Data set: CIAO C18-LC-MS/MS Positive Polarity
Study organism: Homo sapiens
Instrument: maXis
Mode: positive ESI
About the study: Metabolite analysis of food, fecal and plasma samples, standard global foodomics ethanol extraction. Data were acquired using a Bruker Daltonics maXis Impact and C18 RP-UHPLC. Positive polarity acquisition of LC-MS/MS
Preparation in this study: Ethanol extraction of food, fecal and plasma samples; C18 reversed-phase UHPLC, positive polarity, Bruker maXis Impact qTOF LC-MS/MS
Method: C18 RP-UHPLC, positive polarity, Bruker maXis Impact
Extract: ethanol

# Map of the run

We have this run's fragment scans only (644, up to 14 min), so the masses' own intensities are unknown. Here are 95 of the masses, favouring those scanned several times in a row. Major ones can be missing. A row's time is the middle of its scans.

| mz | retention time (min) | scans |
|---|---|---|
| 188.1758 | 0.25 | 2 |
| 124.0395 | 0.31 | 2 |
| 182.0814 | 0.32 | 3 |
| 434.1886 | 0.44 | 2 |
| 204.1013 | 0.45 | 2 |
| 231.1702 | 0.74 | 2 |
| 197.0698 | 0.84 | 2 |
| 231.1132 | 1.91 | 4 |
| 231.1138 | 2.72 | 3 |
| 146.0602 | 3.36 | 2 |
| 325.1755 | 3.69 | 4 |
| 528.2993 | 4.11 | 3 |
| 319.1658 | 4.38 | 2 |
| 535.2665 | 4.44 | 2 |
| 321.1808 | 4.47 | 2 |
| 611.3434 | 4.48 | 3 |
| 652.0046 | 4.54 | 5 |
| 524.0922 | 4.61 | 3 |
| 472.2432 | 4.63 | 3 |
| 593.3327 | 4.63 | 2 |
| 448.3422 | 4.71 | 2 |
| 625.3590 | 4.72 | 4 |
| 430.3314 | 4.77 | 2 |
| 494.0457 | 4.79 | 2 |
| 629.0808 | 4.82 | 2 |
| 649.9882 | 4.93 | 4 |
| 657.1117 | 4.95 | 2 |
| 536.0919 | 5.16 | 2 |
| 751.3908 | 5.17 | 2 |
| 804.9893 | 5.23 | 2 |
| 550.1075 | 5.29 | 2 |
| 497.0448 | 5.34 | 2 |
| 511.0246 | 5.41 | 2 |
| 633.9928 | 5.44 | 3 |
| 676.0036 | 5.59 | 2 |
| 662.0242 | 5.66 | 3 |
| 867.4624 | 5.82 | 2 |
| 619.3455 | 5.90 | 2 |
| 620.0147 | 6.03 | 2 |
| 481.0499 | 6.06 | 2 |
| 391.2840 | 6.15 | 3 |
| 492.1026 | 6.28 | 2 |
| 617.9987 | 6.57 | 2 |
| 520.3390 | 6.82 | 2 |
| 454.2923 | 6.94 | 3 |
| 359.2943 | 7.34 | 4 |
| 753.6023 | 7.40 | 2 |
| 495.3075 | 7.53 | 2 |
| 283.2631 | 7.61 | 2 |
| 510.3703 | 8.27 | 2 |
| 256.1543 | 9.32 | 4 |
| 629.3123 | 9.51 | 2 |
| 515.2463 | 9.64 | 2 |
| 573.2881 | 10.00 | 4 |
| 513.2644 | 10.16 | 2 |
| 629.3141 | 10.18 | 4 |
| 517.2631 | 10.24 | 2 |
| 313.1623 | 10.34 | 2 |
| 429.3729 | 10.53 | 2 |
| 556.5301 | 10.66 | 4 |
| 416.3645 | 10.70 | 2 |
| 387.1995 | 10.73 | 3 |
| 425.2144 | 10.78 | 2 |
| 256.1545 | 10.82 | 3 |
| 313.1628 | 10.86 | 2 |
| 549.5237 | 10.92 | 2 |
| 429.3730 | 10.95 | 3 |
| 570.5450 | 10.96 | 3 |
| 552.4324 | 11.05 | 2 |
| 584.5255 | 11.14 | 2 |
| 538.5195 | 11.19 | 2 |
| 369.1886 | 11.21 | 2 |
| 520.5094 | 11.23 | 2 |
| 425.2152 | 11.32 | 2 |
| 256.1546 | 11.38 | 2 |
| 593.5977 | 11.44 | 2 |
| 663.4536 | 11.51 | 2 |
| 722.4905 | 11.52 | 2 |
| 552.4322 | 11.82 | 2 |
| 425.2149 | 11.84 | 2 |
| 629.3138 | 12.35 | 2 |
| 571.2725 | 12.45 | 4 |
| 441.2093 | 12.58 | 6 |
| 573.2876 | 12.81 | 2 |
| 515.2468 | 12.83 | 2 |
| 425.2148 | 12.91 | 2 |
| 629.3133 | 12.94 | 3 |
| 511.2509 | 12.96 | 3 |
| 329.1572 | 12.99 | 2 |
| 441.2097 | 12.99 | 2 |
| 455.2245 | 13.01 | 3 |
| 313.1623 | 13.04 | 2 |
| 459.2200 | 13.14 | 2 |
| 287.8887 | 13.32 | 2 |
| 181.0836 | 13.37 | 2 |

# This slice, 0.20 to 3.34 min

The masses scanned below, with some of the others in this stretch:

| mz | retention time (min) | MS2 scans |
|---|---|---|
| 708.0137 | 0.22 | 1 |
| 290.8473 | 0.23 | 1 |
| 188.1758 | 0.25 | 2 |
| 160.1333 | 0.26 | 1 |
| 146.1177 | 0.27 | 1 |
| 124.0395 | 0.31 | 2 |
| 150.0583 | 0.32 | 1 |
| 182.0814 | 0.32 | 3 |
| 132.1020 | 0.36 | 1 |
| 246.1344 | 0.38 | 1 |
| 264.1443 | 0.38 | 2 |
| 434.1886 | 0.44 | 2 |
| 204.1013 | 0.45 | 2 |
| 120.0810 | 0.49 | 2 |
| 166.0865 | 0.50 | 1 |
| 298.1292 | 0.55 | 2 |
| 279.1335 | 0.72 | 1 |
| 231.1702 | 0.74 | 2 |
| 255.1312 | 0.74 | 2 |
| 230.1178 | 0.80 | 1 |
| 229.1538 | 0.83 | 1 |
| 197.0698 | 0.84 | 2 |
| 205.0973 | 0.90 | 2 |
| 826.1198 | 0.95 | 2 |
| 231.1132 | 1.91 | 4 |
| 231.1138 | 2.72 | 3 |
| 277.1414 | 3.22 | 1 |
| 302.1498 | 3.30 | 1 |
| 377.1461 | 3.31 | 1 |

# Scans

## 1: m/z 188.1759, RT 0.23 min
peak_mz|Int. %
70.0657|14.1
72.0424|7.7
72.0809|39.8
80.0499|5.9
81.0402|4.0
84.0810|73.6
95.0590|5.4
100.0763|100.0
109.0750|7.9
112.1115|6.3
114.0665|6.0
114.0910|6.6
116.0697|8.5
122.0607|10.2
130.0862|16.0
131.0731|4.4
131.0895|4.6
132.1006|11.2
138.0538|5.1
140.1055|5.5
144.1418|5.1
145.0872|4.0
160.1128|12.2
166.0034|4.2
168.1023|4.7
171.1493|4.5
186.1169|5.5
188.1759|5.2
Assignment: Tentatively N1-Acetylspermidine, CC(=O)NCCCNCCCCN or a related isomer (C9H21N3O, [M+H]+). Confidence 0.58.
Ranked candidates for C9H21N3O [M+H]+:
N1-Acetylspermidine, CC(=O)NCCCNCCCCN 11%
other 89%
Assigned peaks:
70.0657: C4H8N+
72.0809: C4H10N+
80.0499: C5H6N+
84.0810: C5H10N+
100.0763: C5H10NO+
112.1115: C7H14N+
114.0910: C6H12NO+
171.1493: C9H19N2O+
188.1759: C9H22N3O+ precursor

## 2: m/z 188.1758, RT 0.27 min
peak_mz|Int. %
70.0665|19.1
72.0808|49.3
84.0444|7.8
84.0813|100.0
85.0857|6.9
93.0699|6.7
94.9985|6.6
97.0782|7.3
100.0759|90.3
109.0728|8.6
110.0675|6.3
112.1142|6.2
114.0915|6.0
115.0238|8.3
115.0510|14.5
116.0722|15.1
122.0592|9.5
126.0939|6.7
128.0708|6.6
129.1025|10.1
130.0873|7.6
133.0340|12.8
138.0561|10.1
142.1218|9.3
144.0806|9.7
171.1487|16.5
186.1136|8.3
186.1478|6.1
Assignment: Tentatively N1-Acetylspermidine, CC(=O)NCCCNCCCCN or a related isomer (C9H21N3O, [M+H]+). A better scan would help confirm this. Confidence 0.55.
Ranked candidates for C9H21N3O [M+H]+:
N1-Acetylspermidine, CC(=O)NCCCNCCCCN 10%
other 90%
Assigned peaks:
72.0808: C4H10N+
84.0444: C4H6NO+
84.0813: C5H10N+
93.0699: C7H9+
100.0759: C5H10NO+
114.0915: C6H12NO+
129.1025: C6H13N2O+
142.1218: C8H16NO+
171.1487: C9H19N2O+

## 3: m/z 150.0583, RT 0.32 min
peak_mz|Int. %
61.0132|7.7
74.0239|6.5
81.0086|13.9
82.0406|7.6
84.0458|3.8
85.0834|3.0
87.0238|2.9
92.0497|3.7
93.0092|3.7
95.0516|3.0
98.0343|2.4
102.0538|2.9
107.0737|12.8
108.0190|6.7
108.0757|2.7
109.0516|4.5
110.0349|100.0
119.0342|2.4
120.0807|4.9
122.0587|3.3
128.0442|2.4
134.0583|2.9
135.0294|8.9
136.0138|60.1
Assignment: Tentative composition C5H12NO2S+. Some main peaks are unassigned, so the spectrum may be mixed.

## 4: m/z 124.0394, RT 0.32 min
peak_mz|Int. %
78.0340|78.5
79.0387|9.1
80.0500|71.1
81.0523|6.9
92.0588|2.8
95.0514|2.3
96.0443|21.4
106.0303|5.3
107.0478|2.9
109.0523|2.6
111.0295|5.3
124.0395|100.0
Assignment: [M+H]+ of C6H5NO2, probably nicotinic acid, O=C(O)c1cccnc1. Confidence 0.89. Likely class: Pyridines and derivatives.
Ranked candidates for C6H5NO2 [M+H]+:
nicotinic acid, O=C(O)c1cccnc1 89%
other 11%
Assigned peaks:
78.0340: C5H4N+
80.0500: C5H6N+
96.0443: C5H6NO+
124.0395: C6H6NO2+ precursor

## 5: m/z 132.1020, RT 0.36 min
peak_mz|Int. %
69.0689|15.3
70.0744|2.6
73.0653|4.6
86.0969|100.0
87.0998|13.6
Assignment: Likely Isoleucine, CCC(C)C(N)C(=O)O or a close isomer (C6H13NO2, [M+H]+). Confidence 0.82. Likely class: Carboxylic acids and derivatives.
Assigned peaks:
73.0653: C4H9O+
86.0969: C5H12N+

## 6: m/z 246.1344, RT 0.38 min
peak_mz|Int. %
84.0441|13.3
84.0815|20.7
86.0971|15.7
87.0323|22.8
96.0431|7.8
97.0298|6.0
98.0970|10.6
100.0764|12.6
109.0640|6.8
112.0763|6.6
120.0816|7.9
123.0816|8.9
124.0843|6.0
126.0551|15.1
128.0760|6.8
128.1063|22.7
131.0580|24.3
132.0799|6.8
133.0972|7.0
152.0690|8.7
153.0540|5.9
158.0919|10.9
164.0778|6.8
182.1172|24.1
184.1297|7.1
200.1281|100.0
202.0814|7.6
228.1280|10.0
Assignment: Composition C11H20NO5+; not identified further. Confidence 0.99. Likely class: Carboxylic acids and derivatives.
Assigned peaks:
84.0441: C4H6NO+
84.0815: C5H10N+
86.0971: C5H12N+
98.0970: C6H12N+
100.0764: C5H10NO+
109.0640: C7H9O+
112.0763: C6H10NO+
120.0816: C8H10N+
126.0551: C6H8NO2+
128.1063: C7H14NO+
132.0799: C9H10N+
153.0540: C8H9O3+
182.1172: C10H16NO2+
200.1281: C10H18NO3+

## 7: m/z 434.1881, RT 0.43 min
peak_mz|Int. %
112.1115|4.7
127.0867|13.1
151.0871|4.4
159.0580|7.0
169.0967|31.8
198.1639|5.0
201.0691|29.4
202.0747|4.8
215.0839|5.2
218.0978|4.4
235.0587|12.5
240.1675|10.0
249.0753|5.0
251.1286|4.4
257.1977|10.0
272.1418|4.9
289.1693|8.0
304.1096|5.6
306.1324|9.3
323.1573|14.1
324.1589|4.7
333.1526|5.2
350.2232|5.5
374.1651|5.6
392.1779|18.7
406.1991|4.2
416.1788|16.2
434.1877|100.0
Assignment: Ion C17H32N5O4S2+, likely [M+H]+ of C17H31N5O4S2; structure open. A better scan would help confirm this. Confidence 0.79.
Assigned peaks:
112.1115: C7H14N+
127.0867: C6H11N2O+
151.0871: C8H11N2O+
159.0580: C6H11N2OS+
169.0967: C8H13N2O2+
215.0839: C7H13N5OS+•
240.1675: C7H22N5O4+
257.1977: C12H25N4O2+
272.1418: C12H22N3O2S+
289.1693: C12H25N4O2S+
304.1096: C7H22N5O4S2+
323.1573: C12H27N4O2S2+
392.1779: C15H30N5O3S2+
416.1788: C17H30N5O3S2+
434.1877: C17H32N5O4S2+ precursor

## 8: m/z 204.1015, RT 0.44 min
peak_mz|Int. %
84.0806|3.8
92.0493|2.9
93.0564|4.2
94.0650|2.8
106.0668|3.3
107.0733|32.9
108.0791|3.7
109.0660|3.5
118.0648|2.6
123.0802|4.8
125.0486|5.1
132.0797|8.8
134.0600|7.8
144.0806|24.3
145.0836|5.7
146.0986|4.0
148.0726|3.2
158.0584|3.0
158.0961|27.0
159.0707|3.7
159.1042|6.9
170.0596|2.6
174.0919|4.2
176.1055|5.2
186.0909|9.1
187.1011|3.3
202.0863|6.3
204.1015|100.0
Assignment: Composition C12H14NO2+; not identified further. Confidence 0.99.
Ranked candidates for C12H13NO2 [M+H]+:
Cc1ccc(Cc2ccc(CO)o2)cn1 (in silico) 11%
other 89%
Assigned peaks:
84.0806: C5H10N+
92.0493: C6H6N+
93.0564: C6H7N+•
94.0650: C6H8N+
107.0733: C7H9N+•
118.0648: C8H8N+
134.0600: C8H8NO+
144.0806: C10H10N+
158.0961: C11H12N+
159.1042: C11H13N+•
170.0596: C11H8NO+
174.0919: C11H12NO+
186.0909: C12H12NO+
204.1015: C12H14NO2+ precursor

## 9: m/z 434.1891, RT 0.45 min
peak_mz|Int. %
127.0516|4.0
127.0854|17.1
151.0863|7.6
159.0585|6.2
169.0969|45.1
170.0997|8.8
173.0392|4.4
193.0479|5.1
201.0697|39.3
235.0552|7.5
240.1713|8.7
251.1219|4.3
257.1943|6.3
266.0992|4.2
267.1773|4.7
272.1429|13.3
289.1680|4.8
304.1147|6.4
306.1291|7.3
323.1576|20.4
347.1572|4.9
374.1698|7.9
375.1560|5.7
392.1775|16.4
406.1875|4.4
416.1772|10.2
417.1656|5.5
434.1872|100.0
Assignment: Ion C17H32N5O4S2+, likely [M+H]+ of C17H31N5O4S2; structure open. A better scan would help confirm this. Confidence 0.80.
Assigned peaks:
151.0863: C8H11N2O+
159.0585: C6H11N2OS+
169.0969: C8H13N2O2+
193.0479: C8H7N3O3+•
240.1713: C12H22N3O2+
251.1219: C13H19N2OS+
266.0992: C9H20N3O2S2+
272.1429: C12H22N3O2S+
304.1147: C12H22N3O2S2+
323.1576: C12H27N4O2S2+
347.1572: C14H27N4O2S2+
392.1775: C15H30N5O3S2+
416.1772: C17H30N5O3S2+
434.1872: C17H32N5O4S2+ precursor

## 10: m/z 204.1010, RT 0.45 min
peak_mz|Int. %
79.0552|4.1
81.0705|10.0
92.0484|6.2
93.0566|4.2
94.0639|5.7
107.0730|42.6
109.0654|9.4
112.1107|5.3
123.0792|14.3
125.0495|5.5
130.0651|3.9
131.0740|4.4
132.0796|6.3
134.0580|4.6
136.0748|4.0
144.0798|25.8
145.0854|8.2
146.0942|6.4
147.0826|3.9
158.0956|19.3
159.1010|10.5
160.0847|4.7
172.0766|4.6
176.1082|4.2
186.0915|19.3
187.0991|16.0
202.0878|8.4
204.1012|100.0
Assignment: Tentative composition C12H14NO2+. A better scan would help confirm this.

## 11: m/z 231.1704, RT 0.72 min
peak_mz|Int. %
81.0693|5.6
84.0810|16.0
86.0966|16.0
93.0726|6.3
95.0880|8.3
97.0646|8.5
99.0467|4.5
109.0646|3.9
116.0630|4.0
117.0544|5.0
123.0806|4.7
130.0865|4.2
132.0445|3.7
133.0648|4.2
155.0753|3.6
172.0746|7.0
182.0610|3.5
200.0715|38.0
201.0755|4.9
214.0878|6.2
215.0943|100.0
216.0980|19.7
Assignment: Composition C11H23N2O3+; not identified further. A better scan would help confirm this. Some main peaks are unassigned, so the spectrum may be mixed.

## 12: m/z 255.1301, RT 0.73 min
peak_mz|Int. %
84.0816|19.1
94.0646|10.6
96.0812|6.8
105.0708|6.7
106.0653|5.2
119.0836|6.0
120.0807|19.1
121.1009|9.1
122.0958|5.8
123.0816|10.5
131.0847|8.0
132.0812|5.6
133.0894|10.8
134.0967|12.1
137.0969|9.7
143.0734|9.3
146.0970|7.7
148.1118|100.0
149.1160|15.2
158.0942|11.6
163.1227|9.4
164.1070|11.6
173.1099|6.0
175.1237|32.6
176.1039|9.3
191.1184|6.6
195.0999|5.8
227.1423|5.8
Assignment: Fragments with one fitting formula: 96.0812 C6H10N+, 84.0816 C5H10N+. Possible markers: 84.0816 (lysine or pipecolate immonium). Formula: undetermined. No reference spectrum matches.

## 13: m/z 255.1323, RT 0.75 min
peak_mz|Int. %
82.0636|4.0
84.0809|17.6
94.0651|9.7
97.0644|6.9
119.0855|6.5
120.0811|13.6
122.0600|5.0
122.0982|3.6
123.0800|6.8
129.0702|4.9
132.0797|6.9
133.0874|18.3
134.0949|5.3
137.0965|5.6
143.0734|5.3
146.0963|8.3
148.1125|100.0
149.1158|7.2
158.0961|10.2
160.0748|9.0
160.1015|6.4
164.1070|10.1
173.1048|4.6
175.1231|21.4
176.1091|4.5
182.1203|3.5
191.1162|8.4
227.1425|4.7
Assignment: Ion C12H19N2O4+, likely [M+H]+ of C12H18N2O4; structure open. Confidence 0.87.
Assigned peaks:
84.0809: C5H10N+
94.0651: C6H8N+
97.0644: C6H9O+
119.0855: C9H11+
120.0811: C8H10N+
122.0600: C7H8NO+
129.0702: C10H9+
137.0965: C9H13O+
146.0963: C10H12N+
148.1125: C10H14N+
158.0961: C11H12N+
164.1070: C10H14NO+
175.1231: C11H15N2+

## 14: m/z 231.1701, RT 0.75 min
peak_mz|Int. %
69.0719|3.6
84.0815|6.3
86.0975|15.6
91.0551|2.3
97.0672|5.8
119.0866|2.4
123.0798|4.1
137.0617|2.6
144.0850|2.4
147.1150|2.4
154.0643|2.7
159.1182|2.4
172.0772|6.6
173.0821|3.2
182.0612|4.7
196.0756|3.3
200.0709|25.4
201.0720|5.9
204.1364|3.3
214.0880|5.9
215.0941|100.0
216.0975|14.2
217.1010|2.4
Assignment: Composition C11H23N2O3+; not identified further. A better scan would help confirm this. Some main peaks are unassigned, so the spectrum may be mixed.

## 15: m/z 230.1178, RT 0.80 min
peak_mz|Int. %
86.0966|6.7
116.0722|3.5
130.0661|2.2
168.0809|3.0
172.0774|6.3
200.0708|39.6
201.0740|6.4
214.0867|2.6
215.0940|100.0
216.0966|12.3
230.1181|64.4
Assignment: Ion C14H16NO2+, likely [M+H]+ of C14H15NO2; structure open. Confidence 0.97.
Assigned peaks:
200.0708: C12H10NO2+
215.0940: C13H13NO2+•
230.1181: C14H16NO2+ precursor

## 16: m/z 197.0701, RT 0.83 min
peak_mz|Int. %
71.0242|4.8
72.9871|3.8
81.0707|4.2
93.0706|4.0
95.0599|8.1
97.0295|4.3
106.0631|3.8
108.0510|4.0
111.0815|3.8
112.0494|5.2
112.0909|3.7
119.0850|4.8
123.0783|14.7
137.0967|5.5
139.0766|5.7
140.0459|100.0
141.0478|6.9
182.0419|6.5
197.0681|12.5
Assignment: Formula: undetermined. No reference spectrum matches.

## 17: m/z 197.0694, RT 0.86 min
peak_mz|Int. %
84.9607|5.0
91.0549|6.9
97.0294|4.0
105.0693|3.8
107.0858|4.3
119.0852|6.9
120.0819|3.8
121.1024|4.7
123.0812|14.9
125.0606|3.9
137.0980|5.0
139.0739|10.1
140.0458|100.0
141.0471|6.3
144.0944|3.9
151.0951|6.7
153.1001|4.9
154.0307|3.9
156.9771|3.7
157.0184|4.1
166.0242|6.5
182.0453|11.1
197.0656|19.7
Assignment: Fragments with one fitting formula: 119.0852 C9H11+, 91.0549 C7H7+. Formula: undetermined. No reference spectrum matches.

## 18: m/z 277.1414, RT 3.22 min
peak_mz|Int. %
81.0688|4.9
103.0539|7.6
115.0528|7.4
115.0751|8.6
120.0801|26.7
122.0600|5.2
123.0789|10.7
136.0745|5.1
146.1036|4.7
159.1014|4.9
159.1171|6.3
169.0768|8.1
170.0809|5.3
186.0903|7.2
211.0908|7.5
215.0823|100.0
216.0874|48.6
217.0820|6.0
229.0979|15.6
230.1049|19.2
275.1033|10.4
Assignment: Fragments with one fitting formula: 120.0801 C8H10N+, 103.0539 C8H7+. Possible markers: 120.0801 (phenylalanine immonium). Formula: undetermined. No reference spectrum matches.

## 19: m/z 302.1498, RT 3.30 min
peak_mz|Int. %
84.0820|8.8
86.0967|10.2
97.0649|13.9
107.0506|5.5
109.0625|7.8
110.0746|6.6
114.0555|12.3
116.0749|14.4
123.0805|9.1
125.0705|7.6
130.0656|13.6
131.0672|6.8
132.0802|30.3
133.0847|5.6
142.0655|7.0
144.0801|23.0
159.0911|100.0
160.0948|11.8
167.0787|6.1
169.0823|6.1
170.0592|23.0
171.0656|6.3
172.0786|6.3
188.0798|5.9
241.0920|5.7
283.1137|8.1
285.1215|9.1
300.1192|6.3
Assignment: Likely trp-pro, NC(Cc1c[nH]c2ccccc12)C(=O)N1CCCC1C(=O)O or a close isomer (C16H19N3O3, [M+H]+). Confidence 0.81. Likely class: Carboxylic acids and derivatives.
Assigned peaks:
86.0967: C5H12N+
97.0649: C6H9O+
114.0555: C5H8NO2+
125.0705: C6H9N2O+
130.0656: C9H8N+
132.0802: C9H10N+
142.0655: C10H8N+
144.0801: C10H10N+
159.0911: C10H11N2+

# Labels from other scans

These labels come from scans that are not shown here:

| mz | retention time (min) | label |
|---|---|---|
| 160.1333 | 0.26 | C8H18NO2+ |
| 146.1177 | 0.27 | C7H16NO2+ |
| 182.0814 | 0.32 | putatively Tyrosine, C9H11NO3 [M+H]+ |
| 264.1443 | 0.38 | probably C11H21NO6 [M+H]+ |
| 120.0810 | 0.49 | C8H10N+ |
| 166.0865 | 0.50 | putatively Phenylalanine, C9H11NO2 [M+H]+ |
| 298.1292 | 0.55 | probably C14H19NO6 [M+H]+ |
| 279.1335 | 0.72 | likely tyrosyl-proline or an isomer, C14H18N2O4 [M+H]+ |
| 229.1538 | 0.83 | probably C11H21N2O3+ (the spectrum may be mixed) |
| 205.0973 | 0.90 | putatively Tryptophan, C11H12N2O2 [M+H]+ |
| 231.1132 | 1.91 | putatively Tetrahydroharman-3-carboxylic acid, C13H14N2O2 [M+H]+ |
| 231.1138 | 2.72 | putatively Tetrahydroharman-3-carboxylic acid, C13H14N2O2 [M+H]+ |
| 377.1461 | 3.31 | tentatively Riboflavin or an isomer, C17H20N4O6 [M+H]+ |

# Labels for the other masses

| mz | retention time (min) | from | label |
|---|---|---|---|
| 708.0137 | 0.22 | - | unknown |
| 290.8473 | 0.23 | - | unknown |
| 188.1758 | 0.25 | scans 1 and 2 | tentatively N1-Acetylspermidine or an isomer, C9H21N3O [M+H]+ |
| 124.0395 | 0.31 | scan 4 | likely nicotinic acid, C6H5NO2 [M+H]+ |
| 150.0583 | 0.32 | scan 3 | tentatively C5H12NO2S+ (the spectrum may be mixed) |
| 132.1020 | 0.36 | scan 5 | likely Isoleucine or an isomer, C6H13NO2 [M+H]+ |
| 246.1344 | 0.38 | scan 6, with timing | probably [M+H-H2O]+ of the molecule that gives 264.1443 (C11H21NO6) |
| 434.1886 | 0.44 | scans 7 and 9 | probably C17H31N5O4S2 [M+H]+ |
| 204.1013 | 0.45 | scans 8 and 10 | C12H14NO2+ |
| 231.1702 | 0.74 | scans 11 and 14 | probably C11H23N2O3+ (the spectrum may be mixed) |
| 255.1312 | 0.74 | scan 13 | probably C12H18N2O4 [M+H]+ |
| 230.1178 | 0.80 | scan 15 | probably C14H15NO2 [M+H]+ |
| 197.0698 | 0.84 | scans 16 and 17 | unknown |
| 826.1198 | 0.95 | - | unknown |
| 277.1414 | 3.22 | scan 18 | unknown |
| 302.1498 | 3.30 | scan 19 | likely trp-pro or an isomer, C16H19N3O3 [M+H]+ |

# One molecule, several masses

- At 0.38 min, 2 masses probably come from one molecule, C11H21NO6: 264.1443 [M+H]+ and 246.1344 [M+H-H2O]+.